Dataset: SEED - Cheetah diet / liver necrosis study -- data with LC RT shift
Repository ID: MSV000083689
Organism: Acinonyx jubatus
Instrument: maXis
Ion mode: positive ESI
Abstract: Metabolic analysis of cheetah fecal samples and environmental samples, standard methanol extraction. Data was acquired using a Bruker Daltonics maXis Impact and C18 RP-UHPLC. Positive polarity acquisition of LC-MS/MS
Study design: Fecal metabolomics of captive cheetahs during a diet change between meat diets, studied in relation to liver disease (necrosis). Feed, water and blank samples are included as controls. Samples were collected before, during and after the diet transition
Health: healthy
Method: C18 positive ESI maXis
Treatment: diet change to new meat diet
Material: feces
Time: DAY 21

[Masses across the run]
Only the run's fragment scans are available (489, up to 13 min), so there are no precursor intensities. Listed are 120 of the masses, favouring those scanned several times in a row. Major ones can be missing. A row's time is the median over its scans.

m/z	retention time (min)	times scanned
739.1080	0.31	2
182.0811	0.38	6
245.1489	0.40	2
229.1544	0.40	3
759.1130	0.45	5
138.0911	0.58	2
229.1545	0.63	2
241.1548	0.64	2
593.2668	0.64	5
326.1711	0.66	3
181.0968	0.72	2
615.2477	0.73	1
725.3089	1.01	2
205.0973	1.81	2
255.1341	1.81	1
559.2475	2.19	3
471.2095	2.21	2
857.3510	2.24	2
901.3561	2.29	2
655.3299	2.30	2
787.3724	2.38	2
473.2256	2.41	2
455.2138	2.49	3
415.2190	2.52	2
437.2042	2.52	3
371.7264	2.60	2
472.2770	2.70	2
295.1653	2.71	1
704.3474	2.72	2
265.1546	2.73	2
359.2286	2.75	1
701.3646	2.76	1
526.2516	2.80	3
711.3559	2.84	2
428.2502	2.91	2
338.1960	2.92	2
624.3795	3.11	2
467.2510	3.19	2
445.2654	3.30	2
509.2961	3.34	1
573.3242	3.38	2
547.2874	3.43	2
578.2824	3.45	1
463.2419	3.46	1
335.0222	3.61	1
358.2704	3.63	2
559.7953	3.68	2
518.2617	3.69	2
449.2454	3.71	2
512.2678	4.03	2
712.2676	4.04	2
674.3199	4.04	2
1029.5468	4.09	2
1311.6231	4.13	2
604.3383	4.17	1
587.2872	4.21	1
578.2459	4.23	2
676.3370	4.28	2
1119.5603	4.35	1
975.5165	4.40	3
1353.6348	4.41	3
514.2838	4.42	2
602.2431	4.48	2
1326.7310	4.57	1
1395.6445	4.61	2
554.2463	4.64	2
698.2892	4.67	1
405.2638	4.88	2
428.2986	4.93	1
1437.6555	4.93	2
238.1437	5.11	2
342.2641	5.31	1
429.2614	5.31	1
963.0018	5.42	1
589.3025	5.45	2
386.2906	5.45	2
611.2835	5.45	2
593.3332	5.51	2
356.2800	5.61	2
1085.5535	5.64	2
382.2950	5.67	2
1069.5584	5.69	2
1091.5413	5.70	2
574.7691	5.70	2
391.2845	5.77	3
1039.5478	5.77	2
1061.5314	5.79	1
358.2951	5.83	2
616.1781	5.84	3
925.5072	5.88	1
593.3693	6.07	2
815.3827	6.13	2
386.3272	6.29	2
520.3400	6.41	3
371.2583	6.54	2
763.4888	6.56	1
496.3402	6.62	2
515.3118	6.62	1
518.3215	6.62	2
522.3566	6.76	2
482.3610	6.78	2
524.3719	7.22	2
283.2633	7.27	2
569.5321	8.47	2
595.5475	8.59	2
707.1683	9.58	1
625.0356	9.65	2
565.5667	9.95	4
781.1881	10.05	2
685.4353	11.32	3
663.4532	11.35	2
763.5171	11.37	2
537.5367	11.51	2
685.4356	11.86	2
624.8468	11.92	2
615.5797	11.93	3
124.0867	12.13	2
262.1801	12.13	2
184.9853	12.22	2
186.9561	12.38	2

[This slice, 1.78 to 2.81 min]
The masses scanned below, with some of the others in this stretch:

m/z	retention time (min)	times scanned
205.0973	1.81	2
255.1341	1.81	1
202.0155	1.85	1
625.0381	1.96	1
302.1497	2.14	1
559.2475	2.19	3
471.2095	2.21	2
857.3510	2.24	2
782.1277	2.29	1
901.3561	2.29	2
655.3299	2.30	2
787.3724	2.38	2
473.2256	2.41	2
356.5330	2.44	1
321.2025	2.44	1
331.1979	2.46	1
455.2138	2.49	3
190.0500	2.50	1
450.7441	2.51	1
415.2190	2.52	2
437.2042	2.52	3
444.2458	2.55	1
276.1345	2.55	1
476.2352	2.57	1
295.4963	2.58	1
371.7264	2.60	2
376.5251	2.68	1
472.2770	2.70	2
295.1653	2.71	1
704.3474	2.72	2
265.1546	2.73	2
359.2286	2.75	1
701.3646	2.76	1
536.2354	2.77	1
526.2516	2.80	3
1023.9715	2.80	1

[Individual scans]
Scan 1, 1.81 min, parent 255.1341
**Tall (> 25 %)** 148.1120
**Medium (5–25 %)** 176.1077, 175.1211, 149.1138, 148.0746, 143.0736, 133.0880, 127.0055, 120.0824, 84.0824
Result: Ion formula probably C12H19N2O4+.
Peak assignments:
133.0880 C9H11N+•
148.0746 C9H10NO+
148.1120 C10H14N+
176.1077 C11H14NO+ (CH5NO3 lost)

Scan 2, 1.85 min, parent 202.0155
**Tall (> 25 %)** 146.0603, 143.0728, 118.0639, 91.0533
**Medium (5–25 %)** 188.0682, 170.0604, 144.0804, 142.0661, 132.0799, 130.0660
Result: No annotation.

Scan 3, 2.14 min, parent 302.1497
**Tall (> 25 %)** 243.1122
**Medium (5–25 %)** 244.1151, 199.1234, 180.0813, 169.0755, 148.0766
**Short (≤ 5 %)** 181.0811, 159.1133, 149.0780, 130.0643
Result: Tentative formulas, best first: C16H20N3O3+ 0.43.

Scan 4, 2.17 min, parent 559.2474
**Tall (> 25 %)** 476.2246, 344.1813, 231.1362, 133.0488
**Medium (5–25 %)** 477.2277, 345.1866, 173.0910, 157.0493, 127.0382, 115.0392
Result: Small ions: 157.0493 C7H9O4+, 115.0392 C5H7O3+.

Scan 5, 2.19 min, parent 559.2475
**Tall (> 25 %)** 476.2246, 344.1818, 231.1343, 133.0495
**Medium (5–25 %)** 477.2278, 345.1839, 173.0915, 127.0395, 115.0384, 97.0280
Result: Small ions: 173.0915 C7H13N2O3+, 133.0495 C5H9O4+, 115.0384 C5H7O3+, 97.0280 C5H5O2+.

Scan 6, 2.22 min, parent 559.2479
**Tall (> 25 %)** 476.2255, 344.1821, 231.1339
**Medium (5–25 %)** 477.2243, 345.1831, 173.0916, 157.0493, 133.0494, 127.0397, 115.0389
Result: Small ions: 173.0916 C7H13N2O3+, 157.0493 C7H9O4+, 133.0494 C5H9O4+, 115.0389 C5H7O3+.

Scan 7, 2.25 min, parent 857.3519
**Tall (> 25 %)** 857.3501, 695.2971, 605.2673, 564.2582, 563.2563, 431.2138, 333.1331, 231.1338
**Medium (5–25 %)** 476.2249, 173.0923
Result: Losses from the precursor: C6H10O5 to 695.2971. Small ions: 173.0923 C7H13N2O3+.

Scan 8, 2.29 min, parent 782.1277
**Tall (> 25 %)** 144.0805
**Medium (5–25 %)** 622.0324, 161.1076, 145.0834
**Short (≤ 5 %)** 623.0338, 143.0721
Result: Small ions: 161.1076 C10H13N2+, 144.0805 C10H10N+.

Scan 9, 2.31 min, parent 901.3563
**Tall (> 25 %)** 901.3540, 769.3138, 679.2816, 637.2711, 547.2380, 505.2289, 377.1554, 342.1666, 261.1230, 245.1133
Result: Losses from the precursor: C5H8O4 to 769.3138.

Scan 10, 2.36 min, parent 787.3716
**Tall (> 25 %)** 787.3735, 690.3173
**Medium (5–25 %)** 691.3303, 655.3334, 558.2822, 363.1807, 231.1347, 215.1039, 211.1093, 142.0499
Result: Small ions: 142.0499 C6H8NO3+.

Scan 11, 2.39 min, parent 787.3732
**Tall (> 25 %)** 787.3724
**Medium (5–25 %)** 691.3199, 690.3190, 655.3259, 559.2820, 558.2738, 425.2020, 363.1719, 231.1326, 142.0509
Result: No confident match or formula.

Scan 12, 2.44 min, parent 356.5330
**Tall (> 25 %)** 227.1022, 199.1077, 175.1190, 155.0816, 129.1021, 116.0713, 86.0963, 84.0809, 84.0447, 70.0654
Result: Small ions: 155.0816 C7H11N2O2+, 129.1021 C6H13N2O+, 86.0963 C5H12N+, 84.0809 C5H10N+, 84.0447 C4H6NO+, 70.0654 C4H8N+. Possible markers: 86.0963 (leucine or isoleucine immonium), 84.0809 (lysine or pipecolate immonium), 84.0447 (glutamate or glutamine fragment).

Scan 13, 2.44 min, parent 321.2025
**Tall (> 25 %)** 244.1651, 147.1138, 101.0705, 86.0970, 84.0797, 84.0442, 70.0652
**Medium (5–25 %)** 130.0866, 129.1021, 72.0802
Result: Small ions: 130.0866 C6H12NO2+, 129.1021 C6H13N2O+, 101.0705 C4H9N2O+, 84.0442 C4H6NO+, 72.0802 C4H10N+, 70.0652 C4H8N+. Possible markers: 84.0442 (glutamate or glutamine fragment), 70.0652 (proline immonium).

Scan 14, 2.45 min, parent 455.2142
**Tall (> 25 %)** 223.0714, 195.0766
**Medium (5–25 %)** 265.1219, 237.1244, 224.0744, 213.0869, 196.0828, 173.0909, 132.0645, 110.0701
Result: Unknown.

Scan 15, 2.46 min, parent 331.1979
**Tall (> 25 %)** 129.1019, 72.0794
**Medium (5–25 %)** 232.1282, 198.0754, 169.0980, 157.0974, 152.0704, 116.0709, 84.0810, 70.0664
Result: Ion formula probably C14H27N4O5+.
Candidates for C14H26N4O5 [M+H]+, with the chance of each:
Val-Asn-Val, CC(C)C(N)C(=O)NC(CC(N)=O)C(=O)NC(C(=O)O)C(C)C: 7%
CC(C)C(NC(=O)CNC(=O)C(NC(=O)CN)C(C)C)C(=O)O (in silico): 6%
not listed: 87%
Peak assignments:
84.0810 C5H10N+
116.0709 C5H10NO2+
129.1019 C6H13N2O+
152.0704 C8H10NO2+
157.0974 C7H13N2O2+
198.0754 C9H12NO4+
232.1282 C9H18N3O4+ (C5H9NO lost)

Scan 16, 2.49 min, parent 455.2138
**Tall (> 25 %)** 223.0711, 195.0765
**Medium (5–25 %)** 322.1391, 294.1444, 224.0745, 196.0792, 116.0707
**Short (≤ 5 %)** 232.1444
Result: Small ions: 116.0707 C5H10NO2+. Tentative formulas, best first: C20H31N4O8+ 0.28.

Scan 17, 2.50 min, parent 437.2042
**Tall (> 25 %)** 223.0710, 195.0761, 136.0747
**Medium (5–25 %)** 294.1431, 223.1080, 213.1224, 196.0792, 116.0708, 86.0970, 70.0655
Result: Ion formula probably C20H29N4O7+.
Peak assignments:
70.0655 C4H8N+
86.0970 C5H12N+
116.0708 C5H10NO2+
136.0747 C8H10NO+
195.0761 C9H11N2O3+
213.1224 C10H17N2O3+
223.0710 C10H11N2O4+
223.1080 C11H15N2O3+

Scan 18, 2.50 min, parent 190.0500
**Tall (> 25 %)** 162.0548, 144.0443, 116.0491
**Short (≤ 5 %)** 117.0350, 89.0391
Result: [M+H]+ of C10H7NO3, probably Kynurenic acid, O=C(O)c1cc(=O)c2ccccc2[nH]1. Class: Quinolines and derivatives.
Candidates for C10H7NO3 [M+H]+, with the chance of each:
Kynurenic acid, O=C(O)c1cc(=O)c2ccccc2[nH]1: 78%
8-hydroxy-2-quinolinecarboxylic acid, O=C(O)c1ccc2cccc(O)c2n1: 5%
not listed: 17%
Peak assignments:
89.0391 C7H5+
116.0491 C8H6N+ (C2H2O3 lost)
144.0443 C9H6NO+ (CH2O2 lost)
162.0548 C9H8NO2+ (CO lost)

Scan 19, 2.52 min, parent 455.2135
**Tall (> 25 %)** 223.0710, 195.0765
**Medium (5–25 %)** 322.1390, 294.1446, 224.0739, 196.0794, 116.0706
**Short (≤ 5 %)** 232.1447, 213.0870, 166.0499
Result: Ion formula probably C20H31N4O8+. This ion alone may not settle the call.
Peak assignments:
116.0706 C5H10NO2+
195.0765 C9H11N2O3+
223.0710 C10H11N2O4+
294.1446 C14H20N3O4+
322.1390 C15H20N3O5+

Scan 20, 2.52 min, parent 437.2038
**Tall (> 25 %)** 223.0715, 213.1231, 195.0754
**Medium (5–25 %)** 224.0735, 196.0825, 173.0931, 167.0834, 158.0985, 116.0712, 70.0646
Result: Likely formula C20H28N4O7 ([M+H]+, ion C20H29N4O7+). A better scan would help confirm this.
Peak assignments:
70.0646 C4H8N+
116.0712 C5H10NO2+
195.0754 C9H11N2O3+
213.1231 C10H17N2O3+
223.0715 C10H11N2O4+

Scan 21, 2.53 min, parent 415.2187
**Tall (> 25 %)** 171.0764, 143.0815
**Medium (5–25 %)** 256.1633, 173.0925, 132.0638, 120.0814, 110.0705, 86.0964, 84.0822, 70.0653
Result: Ion formula probably C18H31N4O7+.
Candidates for C18H30N4O7 [M+H]+, with the chance of each:
CC(=O)NC(C)C(=O)NCC(=O)NC(CC(C)C)C(=O)N1CC(O)CC1C(=O)O (in silico): 20%
not listed: 80%
Peak assignments:
70.0653 C4H8N+
86.0964 C5H12N+
110.0705 C5H8N3+
120.0814 C8H10N+
143.0815 C6H11N2O2+
171.0764 C7H11N2O3+
173.0925 C7H13N2O3+

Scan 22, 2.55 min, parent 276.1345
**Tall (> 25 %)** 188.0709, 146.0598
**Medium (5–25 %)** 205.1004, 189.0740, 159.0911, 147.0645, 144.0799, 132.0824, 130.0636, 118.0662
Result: Tentatively Alanyl-tryptophan, CC(N)C(=O)NC(Cc1c[nH]c2ccccc12)C(=O)O or a related isomer (C14H17N3O3, [M+H]+). Class: Carboxylic acids and derivatives.
Peak assignments:
144.0799 C10H10N+
146.0598 C9H8NO+
159.0911 C10H11N2+
188.0709 C11H10NO2+ (C3H8N2O lost)

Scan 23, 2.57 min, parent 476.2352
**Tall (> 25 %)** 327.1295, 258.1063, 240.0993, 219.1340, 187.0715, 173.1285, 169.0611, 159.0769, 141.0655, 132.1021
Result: Likely formula C19H33N5O9 ([M+H]+, ion C19H34N5O9+). Class: Carboxylic acids and derivatives.
Peak assignments:
132.1021 C6H14NO2+
141.0655 C6H9N2O2+
159.0769 C6H11N2O3+
169.0611 C7H9N2O3+
173.1285 C8H17N2O2+
187.0715 C7H11N2O4+
219.1340 C9H19N2O4+
327.1295 C13H19N4O6+

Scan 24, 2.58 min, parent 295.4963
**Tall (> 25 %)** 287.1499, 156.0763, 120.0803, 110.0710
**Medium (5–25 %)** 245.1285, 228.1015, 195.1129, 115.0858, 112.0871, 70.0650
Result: Small ions: 70.0650 C4H8N+.

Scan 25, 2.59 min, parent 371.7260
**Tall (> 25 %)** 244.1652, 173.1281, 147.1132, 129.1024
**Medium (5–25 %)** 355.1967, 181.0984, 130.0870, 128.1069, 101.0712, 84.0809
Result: Small ions: 147.1132 C6H15N2O2+, 129.1024 C6H13N2O+, 128.1069 C7H14NO+, 101.0712 C4H9N2O+, 84.0809 C5H10N+.

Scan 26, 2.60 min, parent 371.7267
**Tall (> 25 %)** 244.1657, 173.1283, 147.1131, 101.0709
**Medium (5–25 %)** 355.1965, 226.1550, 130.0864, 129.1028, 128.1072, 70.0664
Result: Small ions: 147.1131 C6H15N2O2+, 130.0864 C6H12NO2+, 128.1072 C7H14NO+, 101.0709 C4H9N2O+.

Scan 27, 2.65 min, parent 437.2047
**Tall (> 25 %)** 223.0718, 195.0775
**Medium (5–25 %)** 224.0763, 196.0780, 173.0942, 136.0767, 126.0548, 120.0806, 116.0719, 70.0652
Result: Ion formula probably C20H29N4O7+.

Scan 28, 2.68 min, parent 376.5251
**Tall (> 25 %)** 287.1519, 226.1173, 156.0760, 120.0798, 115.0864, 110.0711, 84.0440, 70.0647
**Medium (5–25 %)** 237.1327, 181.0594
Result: Small ions: 156.0760 C6H10N3O2+, 115.0864 C5H11N2O+, 110.0711 C5H8N3+, 84.0440 C4H6NO+, 70.0647 C4H8N+. Possible markers: 110.0711 (histidine immonium), 84.0440 (glutamate or glutamine fragment), 70.0647 (proline immonium).

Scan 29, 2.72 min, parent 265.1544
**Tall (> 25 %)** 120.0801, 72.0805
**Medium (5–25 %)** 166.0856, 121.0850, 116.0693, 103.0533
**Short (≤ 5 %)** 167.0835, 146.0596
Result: Likely formula C14H20N2O3 ([M+H]+, ion C14H21N2O3+). Class: Carboxylic acids and derivatives.
Candidates for C14H20N2O3 [M+H]+, with the chance of each:
Valylphenylalanine, CC(C)C(N)C(=O)NC(Cc1ccccc1)C(=O)O: 10%
not listed: 90%
Peak assignments:
72.0805 C4H10N+
103.0533 C8H7+
120.0801 C8H10N+
166.0856 C9H12NO2+ (C5H9NO lost)

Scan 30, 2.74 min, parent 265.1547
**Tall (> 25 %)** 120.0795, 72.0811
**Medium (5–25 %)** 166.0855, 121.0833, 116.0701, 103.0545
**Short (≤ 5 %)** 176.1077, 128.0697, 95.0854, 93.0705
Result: Ion formula C14H21N2O3+; adduct and structure open.

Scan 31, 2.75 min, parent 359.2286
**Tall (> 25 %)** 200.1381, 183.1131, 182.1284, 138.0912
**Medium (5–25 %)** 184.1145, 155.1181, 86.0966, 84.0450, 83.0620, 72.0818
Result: Tentatively Gln-Val-Leu, CC(C)CC(NC(=O)C(NC(=O)C(N)CCC(N)=O)C(C)C)C(=O)O or a related isomer (C16H30N4O5, [M+H]+).
Candidates for C16H30N4O5 [M+H]+, with the chance of each:
Gln-Val-Leu, CC(C)CC(NC(=O)C(NC(=O)C(N)CCC(N)=O)C(C)C)C(=O)O: 37%
Gln-Val-Ile, CCC(C)C(NC(=O)C(NC(=O)C(N)CCC(N)=O)C(C)C)C(=O)O: 11%
not listed: 52%
Peak assignments:
84.0450 C4H6NO+
86.0966 C5H12N+
138.0912 C8H12NO+
155.1181 C8H15N2O+
182.1284 C9H16N3O+
183.1131 C9H15N2O2+

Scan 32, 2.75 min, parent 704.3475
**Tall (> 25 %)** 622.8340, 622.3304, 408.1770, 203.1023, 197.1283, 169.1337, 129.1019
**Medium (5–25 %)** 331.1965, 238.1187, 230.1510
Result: Formula only (level 4): C36H43F2N9O4, [M+H]+.
Peak assignments:
129.1019 C6H13N2O+
169.1337 C9H17N2O+
197.1283 C10H17N2O2+
203.1023 C8H15N2O4+
331.1965 C20H25F2N2+

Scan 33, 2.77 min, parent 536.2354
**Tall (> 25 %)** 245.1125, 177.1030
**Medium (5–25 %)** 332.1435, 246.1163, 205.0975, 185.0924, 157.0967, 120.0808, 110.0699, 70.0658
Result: Likely formula C24H33N5O9 ([M+H]+, ion C24H34N5O9+).
Candidates for C24H33N5O9 [M+H]+, with the chance of each:
NCC(=O)NC(Cc1ccccc1)C(=O)NC(CO)C(=O)N1CCCC1C(=O)NC(CCC(=O)O)C(=O)O (in silico): 22%
not listed: 78%
Peak assignments:
70.0658 C4H8N+
120.0808 C8H10N+
157.0967 C7H13N2O2+
185.0924 C8H13N2O3+
205.0975 C11H13N2O2+
245.1125 C10H17N2O5+

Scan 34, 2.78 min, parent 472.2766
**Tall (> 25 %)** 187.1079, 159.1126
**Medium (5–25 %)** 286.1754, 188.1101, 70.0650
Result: Ion formula probably C21H38N5O7+.
Peak assignments:
70.0650 C4H8N+
159.1126 C7H15N2O2+
187.1079 C8H15N2O3+
286.1754 C13H24N3O4+

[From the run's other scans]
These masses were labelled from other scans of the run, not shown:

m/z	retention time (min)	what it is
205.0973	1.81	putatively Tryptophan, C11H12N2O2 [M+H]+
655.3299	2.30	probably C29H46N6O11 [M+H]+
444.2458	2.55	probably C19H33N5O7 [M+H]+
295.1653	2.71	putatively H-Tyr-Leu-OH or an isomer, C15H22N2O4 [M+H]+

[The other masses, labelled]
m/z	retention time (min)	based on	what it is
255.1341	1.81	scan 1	tentatively C12H19N2O4+
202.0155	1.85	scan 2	not assigned
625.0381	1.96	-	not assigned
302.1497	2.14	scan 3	not assigned
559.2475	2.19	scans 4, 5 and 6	not assigned
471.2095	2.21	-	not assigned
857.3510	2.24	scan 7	not assigned
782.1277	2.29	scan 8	not assigned
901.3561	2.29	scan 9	not assigned
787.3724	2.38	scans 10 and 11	not assigned
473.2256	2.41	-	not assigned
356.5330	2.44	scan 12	not assigned
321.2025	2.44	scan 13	not assigned
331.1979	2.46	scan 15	tentatively C14H27N4O5+
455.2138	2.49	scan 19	tentatively C20H31N4O8+
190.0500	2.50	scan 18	likely Kynurenic acid, C10H7NO3 [M+H]+
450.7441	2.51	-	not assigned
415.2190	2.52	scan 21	tentatively C18H31N4O7+
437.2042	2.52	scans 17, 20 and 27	probably C20H28N4O7 [M+H]+
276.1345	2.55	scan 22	tentatively Alanyl-tryptophan or an isomer, C14H17N3O3 [M+H]+
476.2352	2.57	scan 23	probably C19H33N5O9 [M+H]+
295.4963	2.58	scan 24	not assigned
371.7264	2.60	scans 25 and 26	not assigned
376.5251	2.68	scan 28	not assigned
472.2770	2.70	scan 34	tentatively C21H38N5O7+
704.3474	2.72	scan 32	probably C36H43F2N9O4 [M+H]+
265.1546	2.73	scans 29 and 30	probably C14H20N2O3 [M+H]+
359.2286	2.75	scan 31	tentatively Gln-Val-Leu or an isomer, C16H30N4O5 [M+H]+
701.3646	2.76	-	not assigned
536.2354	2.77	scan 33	probably C24H33N5O9 [M+H]+
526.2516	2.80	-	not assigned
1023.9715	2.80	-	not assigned